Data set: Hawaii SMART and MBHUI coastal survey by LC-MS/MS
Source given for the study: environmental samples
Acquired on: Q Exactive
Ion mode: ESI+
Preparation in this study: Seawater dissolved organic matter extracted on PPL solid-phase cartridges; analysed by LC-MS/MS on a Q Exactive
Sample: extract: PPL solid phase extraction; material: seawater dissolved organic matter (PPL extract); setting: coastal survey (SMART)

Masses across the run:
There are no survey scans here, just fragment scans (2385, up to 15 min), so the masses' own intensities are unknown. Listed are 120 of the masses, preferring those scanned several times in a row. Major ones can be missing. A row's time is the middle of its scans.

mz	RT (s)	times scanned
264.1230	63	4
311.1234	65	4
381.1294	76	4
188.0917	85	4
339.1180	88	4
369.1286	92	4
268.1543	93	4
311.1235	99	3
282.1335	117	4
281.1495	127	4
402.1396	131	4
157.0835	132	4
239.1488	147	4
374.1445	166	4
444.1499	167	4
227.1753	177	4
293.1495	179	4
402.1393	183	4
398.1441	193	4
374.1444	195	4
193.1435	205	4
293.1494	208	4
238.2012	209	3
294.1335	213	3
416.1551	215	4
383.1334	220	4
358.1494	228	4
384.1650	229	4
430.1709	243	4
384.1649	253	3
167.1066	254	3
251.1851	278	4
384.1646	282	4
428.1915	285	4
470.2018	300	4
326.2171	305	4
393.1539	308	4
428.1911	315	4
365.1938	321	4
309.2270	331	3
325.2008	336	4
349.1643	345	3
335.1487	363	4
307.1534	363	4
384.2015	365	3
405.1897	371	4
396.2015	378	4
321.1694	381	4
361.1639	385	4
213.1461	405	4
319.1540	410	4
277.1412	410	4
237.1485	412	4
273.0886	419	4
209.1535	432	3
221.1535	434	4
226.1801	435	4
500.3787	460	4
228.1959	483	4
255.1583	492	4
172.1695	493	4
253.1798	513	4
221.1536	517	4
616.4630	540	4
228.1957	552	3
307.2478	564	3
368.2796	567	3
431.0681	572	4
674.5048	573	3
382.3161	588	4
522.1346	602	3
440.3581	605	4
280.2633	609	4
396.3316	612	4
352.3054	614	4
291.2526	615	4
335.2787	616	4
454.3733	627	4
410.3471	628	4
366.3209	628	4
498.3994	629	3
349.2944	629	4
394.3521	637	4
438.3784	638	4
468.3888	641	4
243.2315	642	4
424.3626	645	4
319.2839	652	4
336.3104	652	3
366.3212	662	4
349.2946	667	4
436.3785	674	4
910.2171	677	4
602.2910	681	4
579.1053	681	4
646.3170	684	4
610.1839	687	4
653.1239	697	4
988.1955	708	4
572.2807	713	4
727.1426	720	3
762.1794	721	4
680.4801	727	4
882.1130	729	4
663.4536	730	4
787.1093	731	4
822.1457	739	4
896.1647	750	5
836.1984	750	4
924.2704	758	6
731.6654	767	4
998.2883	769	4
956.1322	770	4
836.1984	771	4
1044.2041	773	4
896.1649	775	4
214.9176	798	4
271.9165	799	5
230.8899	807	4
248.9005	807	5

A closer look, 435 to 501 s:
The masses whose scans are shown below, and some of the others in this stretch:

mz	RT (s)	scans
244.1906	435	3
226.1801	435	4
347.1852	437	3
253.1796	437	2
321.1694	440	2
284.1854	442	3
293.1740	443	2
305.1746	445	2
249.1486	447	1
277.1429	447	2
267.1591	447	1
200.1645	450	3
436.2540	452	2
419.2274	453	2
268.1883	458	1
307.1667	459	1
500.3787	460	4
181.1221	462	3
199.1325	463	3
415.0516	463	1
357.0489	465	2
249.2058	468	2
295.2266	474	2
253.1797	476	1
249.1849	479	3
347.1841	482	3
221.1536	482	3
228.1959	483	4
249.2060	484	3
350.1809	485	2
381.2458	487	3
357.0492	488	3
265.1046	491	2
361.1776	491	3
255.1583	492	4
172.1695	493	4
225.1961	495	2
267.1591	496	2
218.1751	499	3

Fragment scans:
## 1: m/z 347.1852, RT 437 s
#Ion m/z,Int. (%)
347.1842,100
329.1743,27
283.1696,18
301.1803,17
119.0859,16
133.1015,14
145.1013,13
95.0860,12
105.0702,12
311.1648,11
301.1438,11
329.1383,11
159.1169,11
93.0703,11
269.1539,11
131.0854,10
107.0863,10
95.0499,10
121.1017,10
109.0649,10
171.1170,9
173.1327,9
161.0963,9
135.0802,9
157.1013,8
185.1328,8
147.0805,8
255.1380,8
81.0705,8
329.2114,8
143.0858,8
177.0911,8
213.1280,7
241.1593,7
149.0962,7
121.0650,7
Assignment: Neutral losses: 2 H2O to 311.1648, CH2O2 to 301.1803, C2H6O to 301.1438, CH2O2 + H2O to 283.1696. Fragments with one fitting formula: 173.1327 C13H17+, 171.1170 C13H15+, 159.1169 C12H15+, 157.1013 C12H13+, 149.0962 C10H13O+, 147.0805 C10H11O+, 145.1013 C11H13+, 143.0858 C11H11+, 133.1015 C10H13+, 131.0854 C10H11+, 121.1017 C9H13+, 121.0650 C8H9O+, 119.0859 C9H11+, 109.0649 C7H9O+, 107.0863 C8H11+, 105.0702 C8H9+, 95.0860 C7H11+, 95.0499 C6H7O+, 93.0703 C7H9+, 81.0705 C6H9+.

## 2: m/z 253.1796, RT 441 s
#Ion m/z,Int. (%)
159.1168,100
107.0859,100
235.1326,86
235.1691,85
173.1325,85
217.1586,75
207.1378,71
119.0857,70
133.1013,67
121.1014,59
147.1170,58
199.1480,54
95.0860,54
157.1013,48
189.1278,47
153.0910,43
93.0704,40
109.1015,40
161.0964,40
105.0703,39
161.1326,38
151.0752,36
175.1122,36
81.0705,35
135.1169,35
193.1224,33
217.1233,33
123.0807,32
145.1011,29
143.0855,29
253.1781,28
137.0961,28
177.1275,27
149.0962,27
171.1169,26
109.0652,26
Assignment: Ion C15H25O3+, likely [M+H]+ of C15H24O3; structure open.
Peaks:
- 81.0705 = C6H9+
- 93.0704 = C7H9+
- 95.0860 = C7H11+
- 105.0703 = C8H9+
- 107.0859 = C8H11+
- 109.0652 = C7H9O+
- 109.1015 = C8H13+
- 119.0857 = C9H11+
- 121.1014 = C9H13+
- 123.0807 = C8H11O+
- 133.1013 = C10H13+
- 135.1169 = C10H15+
- 137.0961 = C9H13O+
- 147.1170 = C11H15+
- 149.0962 = C10H13O+
- 151.0752 = C9H11O2+
- 153.0910 = C9H13O2+
- 157.1013 = C12H13+
- 159.1168 = C12H15+
- 161.1326 = C12H17+
- 171.1169 = C13H15+
- 173.1325 = C13H17+
- 175.1122 = C12H15O+
- 177.1275 = C12H17O+
- 189.1278 = C13H17O+
- 193.1224 = C12H17O2+
- 199.1480 = C15H19+
- 207.1378 = C13H19O2+
- 217.1586 = C15H21O+
- 235.1691 = C15H23O2+
- 253.1781 = C15H25O3+ precursor

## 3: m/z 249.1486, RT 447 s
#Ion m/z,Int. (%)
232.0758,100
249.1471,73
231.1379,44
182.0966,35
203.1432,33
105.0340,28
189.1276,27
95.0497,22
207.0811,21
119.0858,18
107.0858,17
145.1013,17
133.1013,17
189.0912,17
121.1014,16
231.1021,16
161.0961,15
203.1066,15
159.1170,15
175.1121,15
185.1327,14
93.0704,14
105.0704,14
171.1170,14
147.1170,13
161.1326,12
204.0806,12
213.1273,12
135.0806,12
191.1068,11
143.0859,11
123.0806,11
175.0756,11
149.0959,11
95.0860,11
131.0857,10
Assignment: Neutral losses: H2O to 231.1379, CH2O2 to 203.1432, C2H6O to 203.1066, C2H4O2 to 189.1276. Fragments with one fitting formula: 171.1170 C13H15+, 161.1326 C12H17+, 159.1170 C12H15+, 147.1170 C11H15+, 145.1013 C11H13+, 143.0859 C11H11+, 135.0806 C9H11O+, 133.1013 C10H13+, 131.0857 C10H11+, 123.0806 C8H11O+, 121.1014 C9H13+, 119.0858 C9H11+, 107.0858 C8H11+, 105.0704 C8H9+, 95.0860 C7H11+, 95.0497 C6H7O+, 93.0704 C7H9+.

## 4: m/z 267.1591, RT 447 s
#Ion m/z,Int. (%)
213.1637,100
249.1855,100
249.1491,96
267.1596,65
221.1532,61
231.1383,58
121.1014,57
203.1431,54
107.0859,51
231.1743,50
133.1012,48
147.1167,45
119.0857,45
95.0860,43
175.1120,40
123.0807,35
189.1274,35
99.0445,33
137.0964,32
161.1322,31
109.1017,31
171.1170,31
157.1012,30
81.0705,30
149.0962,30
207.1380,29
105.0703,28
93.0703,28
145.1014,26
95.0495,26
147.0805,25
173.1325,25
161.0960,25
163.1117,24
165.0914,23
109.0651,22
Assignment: Composition C15H23O4+; not identified further.
Peaks:
- 81.0705 = C6H9+
- 93.0703 = C7H9+
- 95.0495 = C6H7O+
- 95.0860 = C7H11+
- 99.0445 = C5H7O2+
- 105.0703 = C8H9+
- 107.0859 = C8H11+
- 109.0651 = C7H9O+
- 109.1017 = C8H13+
- 119.0857 = C9H11+
- 121.1014 = C9H13+
- 123.0807 = C8H11O+
- 133.1012 = C10H13+
- 137.0964 = C9H13O+
- 145.1014 = C11H13+
- 147.0805 = C10H11O+
- 147.1167 = C11H15+
- 149.0962 = C10H13O+
- 157.1012 = C12H13+
- 161.0960 = C11H13O+
- 161.1322 = C12H17+
- 163.1117 = C11H15O+
- 165.0914 = C10H13O2+
- 171.1170 = C13H15+
- 173.1325 = C13H17+
- 175.1120 = C12H15O+
- 189.1274 = C13H17O+
- 203.1431 = C14H19O+
- 207.1380 = C13H19O2+
- 231.1383 = C15H19O2+
- 249.1491 = C15H21O3+
- 267.1596 = C15H23O4+ precursor

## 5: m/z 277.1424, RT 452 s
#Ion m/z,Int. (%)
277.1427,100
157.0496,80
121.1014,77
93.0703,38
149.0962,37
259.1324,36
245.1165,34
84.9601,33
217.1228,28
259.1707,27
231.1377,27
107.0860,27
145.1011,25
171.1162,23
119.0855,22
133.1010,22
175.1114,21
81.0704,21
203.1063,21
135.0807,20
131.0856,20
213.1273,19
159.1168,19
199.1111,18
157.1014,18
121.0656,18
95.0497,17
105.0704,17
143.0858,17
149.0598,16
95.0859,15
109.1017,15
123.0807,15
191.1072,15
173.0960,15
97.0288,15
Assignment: Tentative composition C16H21O4+.
Peaks:
- 81.0704 = C6H9+
- 93.0703 = C7H9+
- 95.0497 = C6H7O+
- 95.0859 = C7H11+
- 97.0288 = C5H5O2+
- 105.0704 = C8H9+
- 107.0860 = C8H11+
- 109.1017 = C8H13+
- 119.0855 = C9H11+
- 121.0656 = C8H9O+
- 121.1014 = C9H13+
- 123.0807 = C8H11O+
- 131.0856 = C10H11+
- 133.1010 = C10H13+
- 135.0807 = C9H11O+
- 143.0858 = C11H11+
- 145.1011 = C11H13+
- 149.0598 = C9H9O2+
- 149.0962 = C10H13O+
- 157.0496 = C7H9O4+
- 157.1014 = C12H13+
- 159.1168 = C12H15+
- 173.0960 = C12H13O+
- 175.1114 = C12H15O+
- 191.1072 = C12H15O2+
- 203.1063 = C13H15O2+
- 213.1273 = C15H17O+
- 217.1228 = C14H17O2+
- 277.1427 = C16H21O4+ precursor

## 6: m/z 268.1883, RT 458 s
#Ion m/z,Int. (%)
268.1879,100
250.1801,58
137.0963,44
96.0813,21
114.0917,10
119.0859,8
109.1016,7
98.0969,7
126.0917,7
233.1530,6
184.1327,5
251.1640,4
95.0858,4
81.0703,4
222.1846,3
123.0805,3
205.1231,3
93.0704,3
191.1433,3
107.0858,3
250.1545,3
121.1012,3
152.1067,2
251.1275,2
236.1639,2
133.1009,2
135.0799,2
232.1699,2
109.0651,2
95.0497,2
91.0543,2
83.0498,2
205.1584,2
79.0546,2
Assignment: Neutral losses: H2O + NH3 to 233.1530. Fragments with one fitting formula: 114.0917 C6H12NO+, 98.0969 C6H12N+.

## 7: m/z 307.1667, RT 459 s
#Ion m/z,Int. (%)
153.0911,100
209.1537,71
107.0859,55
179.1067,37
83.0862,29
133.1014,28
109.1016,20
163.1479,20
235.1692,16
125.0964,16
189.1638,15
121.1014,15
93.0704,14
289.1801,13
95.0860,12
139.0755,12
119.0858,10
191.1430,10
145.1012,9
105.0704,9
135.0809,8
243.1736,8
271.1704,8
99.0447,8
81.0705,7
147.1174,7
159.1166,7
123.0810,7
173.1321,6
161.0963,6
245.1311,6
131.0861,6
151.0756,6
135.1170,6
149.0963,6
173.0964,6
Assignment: Ranked ion formulas (unconfirmed): C14H28O5P+, score 0.22. Fragments with one fitting formula: 149.0963 C10H13O+, 147.1174 C11H15+, 145.1012 C11H13+, 135.1170 C10H15+, 135.0809 C9H11O+, 133.1014 C10H13+, 131.0861 C10H11+, 125.0964 C8H13O+, 123.0810 C8H11O+, 121.1014 C9H13+, 119.0858 C9H11+, 109.1016 C8H13+, 107.0859 C8H11+, 105.0704 C8H9+, 99.0447 C5H7O2+, 95.0860 C7H11+, 93.0704 C7H9+, 83.0862 C6H11+, 81.0705 C6H9+.

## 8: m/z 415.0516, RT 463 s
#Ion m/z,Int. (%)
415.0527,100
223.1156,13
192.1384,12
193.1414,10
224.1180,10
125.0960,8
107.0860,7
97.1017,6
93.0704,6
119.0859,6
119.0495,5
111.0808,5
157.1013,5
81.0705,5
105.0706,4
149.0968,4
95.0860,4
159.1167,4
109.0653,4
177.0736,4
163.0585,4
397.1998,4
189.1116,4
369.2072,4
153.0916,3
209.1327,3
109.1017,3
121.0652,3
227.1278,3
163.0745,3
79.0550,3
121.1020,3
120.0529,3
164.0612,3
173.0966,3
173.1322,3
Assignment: Fragments with one fitting formula: 157.1013 C12H13+, 153.0916 C9H13O2+, 149.0968 C10H13O+, 121.1020 C9H13+, 121.0652 C8H9O+, 119.0859 C9H11+, 111.0808 C7H11O+, 109.1017 C8H13+, 109.0653 C7H9O+, 107.0860 C8H11+, 105.0706 C8H9+, 97.1017 C7H13+, 95.0860 C7H11+, 93.0704 C7H9+, 81.0705 C6H9+, 79.0550 C6H7+.

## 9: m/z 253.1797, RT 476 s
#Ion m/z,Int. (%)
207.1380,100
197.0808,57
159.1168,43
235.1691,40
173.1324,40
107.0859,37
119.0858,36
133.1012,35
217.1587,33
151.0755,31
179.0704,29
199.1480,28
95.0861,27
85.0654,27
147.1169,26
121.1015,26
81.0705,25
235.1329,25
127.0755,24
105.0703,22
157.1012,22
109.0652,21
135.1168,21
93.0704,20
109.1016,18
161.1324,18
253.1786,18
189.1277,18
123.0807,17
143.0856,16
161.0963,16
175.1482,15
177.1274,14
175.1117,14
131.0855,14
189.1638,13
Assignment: Ion C15H25O3+, likely [M+H]+ of C15H24O3; structure open.
Peaks:
- 81.0705 = C6H9+
- 85.0654 = C5H9O+
- 93.0704 = C7H9+
- 95.0861 = C7H11+
- 105.0703 = C8H9+
- 107.0859 = C8H11+
- 109.0652 = C7H9O+
- 109.1016 = C8H13+
- 119.0858 = C9H11+
- 121.1015 = C9H13+
- 123.0807 = C8H11O+
- 127.0755 = C7H11O2+
- 131.0855 = C10H11+
- 133.1012 = C10H13+
- 135.1168 = C10H15+
- 147.1169 = C11H15+
- 151.0755 = C9H11O2+
- 157.1012 = C12H13+
- 159.1168 = C12H15+
- 161.1324 = C12H17+
- 173.1324 = C13H17+
- 175.1117 = C12H15O+
- 175.1482 = C13H19+
- 177.1274 = C12H17O+
- 189.1277 = C13H17O+
- 189.1638 = C14H21+
- 199.1480 = C15H19+
- 207.1380 = C13H19O2+
- 217.1587 = C15H21O+
- 235.1691 = C15H23O2+
- 253.1786 = C15H25O3+ precursor

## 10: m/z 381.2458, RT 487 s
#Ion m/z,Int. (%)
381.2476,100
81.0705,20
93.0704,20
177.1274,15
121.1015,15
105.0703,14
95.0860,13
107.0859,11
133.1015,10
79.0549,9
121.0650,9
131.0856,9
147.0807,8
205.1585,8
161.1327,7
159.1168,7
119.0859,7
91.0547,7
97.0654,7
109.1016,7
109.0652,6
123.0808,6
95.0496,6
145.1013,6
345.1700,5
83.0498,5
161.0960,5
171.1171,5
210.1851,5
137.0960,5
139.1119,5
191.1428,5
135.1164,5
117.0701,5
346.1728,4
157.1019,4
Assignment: Ranked ion formulas (unconfirmed): C22H37O3S+, score 0.45. Fragments with one fitting formula: 171.1171 C13H15+, 161.1327 C12H17+, 157.1019 C12H13+, 145.1013 C11H13+, 139.1119 C9H15O+, 133.1015 C10H13+, 131.0856 C10H11+, 123.0808 C8H11O+, 121.1015 C9H13+, 121.0650 C8H9O+, 119.0859 C9H11+, 117.0701 C9H9+, 109.1016 C8H13+, 109.0652 C7H9O+, 107.0859 C8H11+, 105.0703 C8H9+, 97.0654 C6H9O+, 95.0860 C7H11+, 95.0496 C6H7O+, 93.0704 C7H9+, 91.0547 C7H7+, 83.0498 C5H7O+, 81.0705 C6H9+, 79.0549 C6H7+.

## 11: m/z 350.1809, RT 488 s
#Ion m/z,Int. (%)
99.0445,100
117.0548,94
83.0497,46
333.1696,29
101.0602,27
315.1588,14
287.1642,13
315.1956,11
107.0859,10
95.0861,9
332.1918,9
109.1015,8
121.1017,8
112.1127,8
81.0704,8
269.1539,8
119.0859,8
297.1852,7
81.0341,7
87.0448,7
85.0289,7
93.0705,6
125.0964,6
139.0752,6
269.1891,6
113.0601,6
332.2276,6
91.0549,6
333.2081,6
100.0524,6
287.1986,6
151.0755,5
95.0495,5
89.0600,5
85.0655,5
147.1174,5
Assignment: Ion C15H28NO8+, likely [M+NH4]+ of C15H24O8; structure open.
Peaks:
- 81.0341 = C5H5O+
- 81.0704 = C6H9+
- 83.0497 = C5H7O+
- 85.0289 = C4H5O2+
- 85.0655 = C5H9O+
- 87.0448 = C4H7O2+
- 89.0600 = C4H9O2+
- 91.0549 = C7H7+
- 93.0705 = C7H9+
- 95.0495 = C6H7O+
- 95.0861 = C7H11+
- 99.0445 = C5H7O2+
- 101.0602 = C5H9O2+
- 107.0859 = C8H11+
- 109.1015 = C8H13+
- 113.0601 = C6H9O2+
- 117.0548 = C5H9O3+
- 119.0859 = C9H11+
- 121.1017 = C9H13+
- 125.0964 = C8H13O+
- 139.0752 = C8H11O2+
- 147.1174 = C11H15+
- 151.0755 = C9H11O2+

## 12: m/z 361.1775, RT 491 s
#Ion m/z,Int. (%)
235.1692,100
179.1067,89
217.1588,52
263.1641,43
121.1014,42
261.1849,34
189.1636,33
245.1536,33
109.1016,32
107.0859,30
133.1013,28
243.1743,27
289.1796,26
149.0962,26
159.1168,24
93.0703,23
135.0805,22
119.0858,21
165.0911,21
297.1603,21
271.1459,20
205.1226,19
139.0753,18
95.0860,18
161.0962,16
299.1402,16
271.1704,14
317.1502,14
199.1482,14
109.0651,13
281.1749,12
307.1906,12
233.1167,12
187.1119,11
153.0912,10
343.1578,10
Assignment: Tentative composition C19H30KO4+. This ion alone may not settle the call.
Peaks:
- 93.0703 = C7H9+
- 95.0860 = C7H11+
- 107.0859 = C8H11+
- 109.0651 = C7H9O+
- 109.1016 = C8H13+
- 119.0858 = C9H11+
- 121.1014 = C9H13+
- 133.1013 = C10H13+
- 135.0805 = C9H11O+
- 139.0753 = C8H11O2+
- 149.0962 = C10H13O+
- 153.0912 = C9H13O2+
- 159.1168 = C12H15+
- 161.0962 = C11H13O+
- 165.0911 = C10H13O2+
- 179.1067 = C11H15O2+
- 187.1119 = C13H15O+
- 189.1636 = C14H21+
- 199.1482 = C15H19+
- 205.1226 = C13H17O2+
- 217.1588 = C15H21O+
- 235.1692 = C15H23O2+
- 243.1743 = C17H23O+
- 245.1536 = C16H21O2+
- 261.1849 = C17H25O2+
- 263.1641 = C16H23O3+
- 271.1459 = C16H24KO+
- 271.1704 = C18H23O2+
- 281.1749 = C16H25O4+
- 307.1906 = C18H27O4+

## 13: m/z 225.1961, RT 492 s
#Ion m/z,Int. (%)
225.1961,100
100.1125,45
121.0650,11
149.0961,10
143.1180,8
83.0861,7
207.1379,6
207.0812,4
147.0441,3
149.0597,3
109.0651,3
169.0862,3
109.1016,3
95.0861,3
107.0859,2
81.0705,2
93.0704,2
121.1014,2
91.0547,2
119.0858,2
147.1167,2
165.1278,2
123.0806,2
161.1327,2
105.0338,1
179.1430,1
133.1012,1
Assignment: Tentatively Dicyclohexylurea, O=C(NC1CCCCC1)NC1CCCCC1 or a related isomer (C13H24N2O, [M+H]+).
Chance of each structure for C13H24N2O [M+H]+:
- Dicyclohexylurea, O=C(NC1CCCCC1)NC1CCCCC1 0.45
- other 0.55
Peaks:
- 81.0705 = C6H9+
- 83.0861 = C6H11+
- 91.0547 = C7H7+
- 93.0704 = C7H9+
- 95.0861 = C7H11+
- 100.1125 = C6H14N+
- 107.0859 = C8H11+
- 109.0651 = C7H9O+
- 109.1016 = C8H13+
- 119.0858 = C9H11+
- 121.0650 = C8H9O+
- 121.1014 = C9H13+
- 143.1180 = C7H15N2O+
- 225.1961 = C13H25N2O+ precursor

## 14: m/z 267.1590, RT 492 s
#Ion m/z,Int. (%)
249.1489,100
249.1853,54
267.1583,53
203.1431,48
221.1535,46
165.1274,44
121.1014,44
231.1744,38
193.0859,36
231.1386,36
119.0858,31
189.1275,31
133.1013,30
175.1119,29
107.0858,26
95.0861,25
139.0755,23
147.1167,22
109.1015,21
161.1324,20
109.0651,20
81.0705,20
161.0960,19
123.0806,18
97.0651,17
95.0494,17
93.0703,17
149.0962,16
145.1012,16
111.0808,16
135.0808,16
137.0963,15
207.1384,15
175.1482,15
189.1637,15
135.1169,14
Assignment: Neutral losses: H2O to 249.1489, CH2O2 to 221.1535, CH2O2 + H2O to 203.1431, C6H10O4 to 121.1014. Fragments with one fitting formula: 149.0962 C10H13O+, 145.1012 C11H13+, 137.0963 C9H13O+, 135.1169 C10H15+, 135.0808 C9H11O+, 133.1013 C10H13+, 123.0806 C8H11O+, 121.1014 C9H13+, 119.0858 C9H11+, 111.0808 C7H11O+, 109.1015 C8H13+, 109.0651 C7H9O+, 107.0858 C8H11+, 97.0651 C6H9O+, 95.0861 C7H11+, 95.0494 C6H7O+, 93.0703 C7H9+, 81.0705 C6H9+.

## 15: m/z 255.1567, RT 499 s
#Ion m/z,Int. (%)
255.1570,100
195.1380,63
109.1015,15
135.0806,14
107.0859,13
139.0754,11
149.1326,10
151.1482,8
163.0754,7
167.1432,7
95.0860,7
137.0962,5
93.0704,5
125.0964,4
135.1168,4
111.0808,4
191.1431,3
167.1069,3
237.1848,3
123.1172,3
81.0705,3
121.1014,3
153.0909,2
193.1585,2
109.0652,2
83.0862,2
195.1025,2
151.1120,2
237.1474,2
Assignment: Ion C12H24NaO4+, likely [M+Na]+ of C12H24O4; structure open.
Peaks:
- 81.0705 = C6H9+
- 93.0704 = C7H9+
- 95.0860 = C7H11+
- 107.0859 = C8H11+
- 109.1015 = C8H13+
- 111.0808 = C7H11O+
- 123.1172 = C9H15+
- 125.0964 = C8H13O+
- 135.0806 = C9H11O+
- 135.1168 = C10H15+
- 137.0962 = C9H13O+
- 139.0754 = C8H11O2+
- 149.1326 = C11H17+
- 151.1482 = C11H19+
- 167.1069 = C10H15O2+
- 167.1432 = C11H19O+
- 195.1380 = C12H19O2+
- 255.1570 = C12H24NaO4+ precursor

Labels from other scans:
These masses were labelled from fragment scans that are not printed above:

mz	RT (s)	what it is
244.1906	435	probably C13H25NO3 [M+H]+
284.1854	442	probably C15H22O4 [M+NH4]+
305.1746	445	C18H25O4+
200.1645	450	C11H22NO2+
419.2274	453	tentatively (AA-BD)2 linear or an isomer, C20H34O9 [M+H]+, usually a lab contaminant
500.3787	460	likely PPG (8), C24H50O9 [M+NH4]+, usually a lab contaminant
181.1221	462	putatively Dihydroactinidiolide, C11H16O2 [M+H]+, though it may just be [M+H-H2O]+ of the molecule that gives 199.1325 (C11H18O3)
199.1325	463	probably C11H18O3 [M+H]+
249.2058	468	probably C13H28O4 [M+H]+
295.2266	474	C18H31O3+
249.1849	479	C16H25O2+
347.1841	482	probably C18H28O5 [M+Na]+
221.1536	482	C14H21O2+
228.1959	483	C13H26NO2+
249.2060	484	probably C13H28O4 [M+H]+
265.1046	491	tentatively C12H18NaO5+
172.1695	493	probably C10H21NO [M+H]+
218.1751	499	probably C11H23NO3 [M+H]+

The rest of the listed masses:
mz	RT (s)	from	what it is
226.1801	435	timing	probably [M+H-H2O]+ of the molecule that gives 244.1906 (C13H25NO3)
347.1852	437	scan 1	no label
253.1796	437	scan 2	probably C15H24O3 [M+H]+
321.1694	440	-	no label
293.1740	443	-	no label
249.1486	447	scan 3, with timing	probably [M+H-H2O]+ of the molecule that gives 284.1854 (C15H22O4)
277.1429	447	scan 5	tentatively C16H21O4+
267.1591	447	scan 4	C15H23O4+
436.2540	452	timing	probably [M+NH4]+ of the molecule that gives 419.2274 (tentatively (AA-BD)2 linear or an isomer), usually a lab contaminant
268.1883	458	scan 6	no label
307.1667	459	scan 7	no label
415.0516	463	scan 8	no label
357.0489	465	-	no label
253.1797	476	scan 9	probably C15H24O3 [M+H]+
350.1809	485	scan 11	probably C15H24O8 [M+NH4]+
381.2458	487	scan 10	no label
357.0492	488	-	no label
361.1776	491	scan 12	tentatively C19H30KO4+
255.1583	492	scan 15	probably C12H24O4 [M+Na]+
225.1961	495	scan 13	tentatively Dicyclohexylurea or an isomer, C13H24N2O [M+H]+, usually a lab contaminant
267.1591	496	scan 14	no label

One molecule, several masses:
- At 435 s, 2 masses probably come from one molecule, C13H25NO3: 244.1906 [M+H]+ and 226.1801 [M+H-H2O]+.
- At 442 s, 2 masses probably come from one molecule, C15H22O4: 284.1854 [M+NH4]+ and 249.1486 [M+H-H2O]+.
- At 453 s, 2 masses probably come from one molecule, tentatively (AA-BD)2 linear or an isomer (C20H34O9), usually a lab contaminant: 419.2274 [M+H]+ and 436.2540 [M+NH4]+.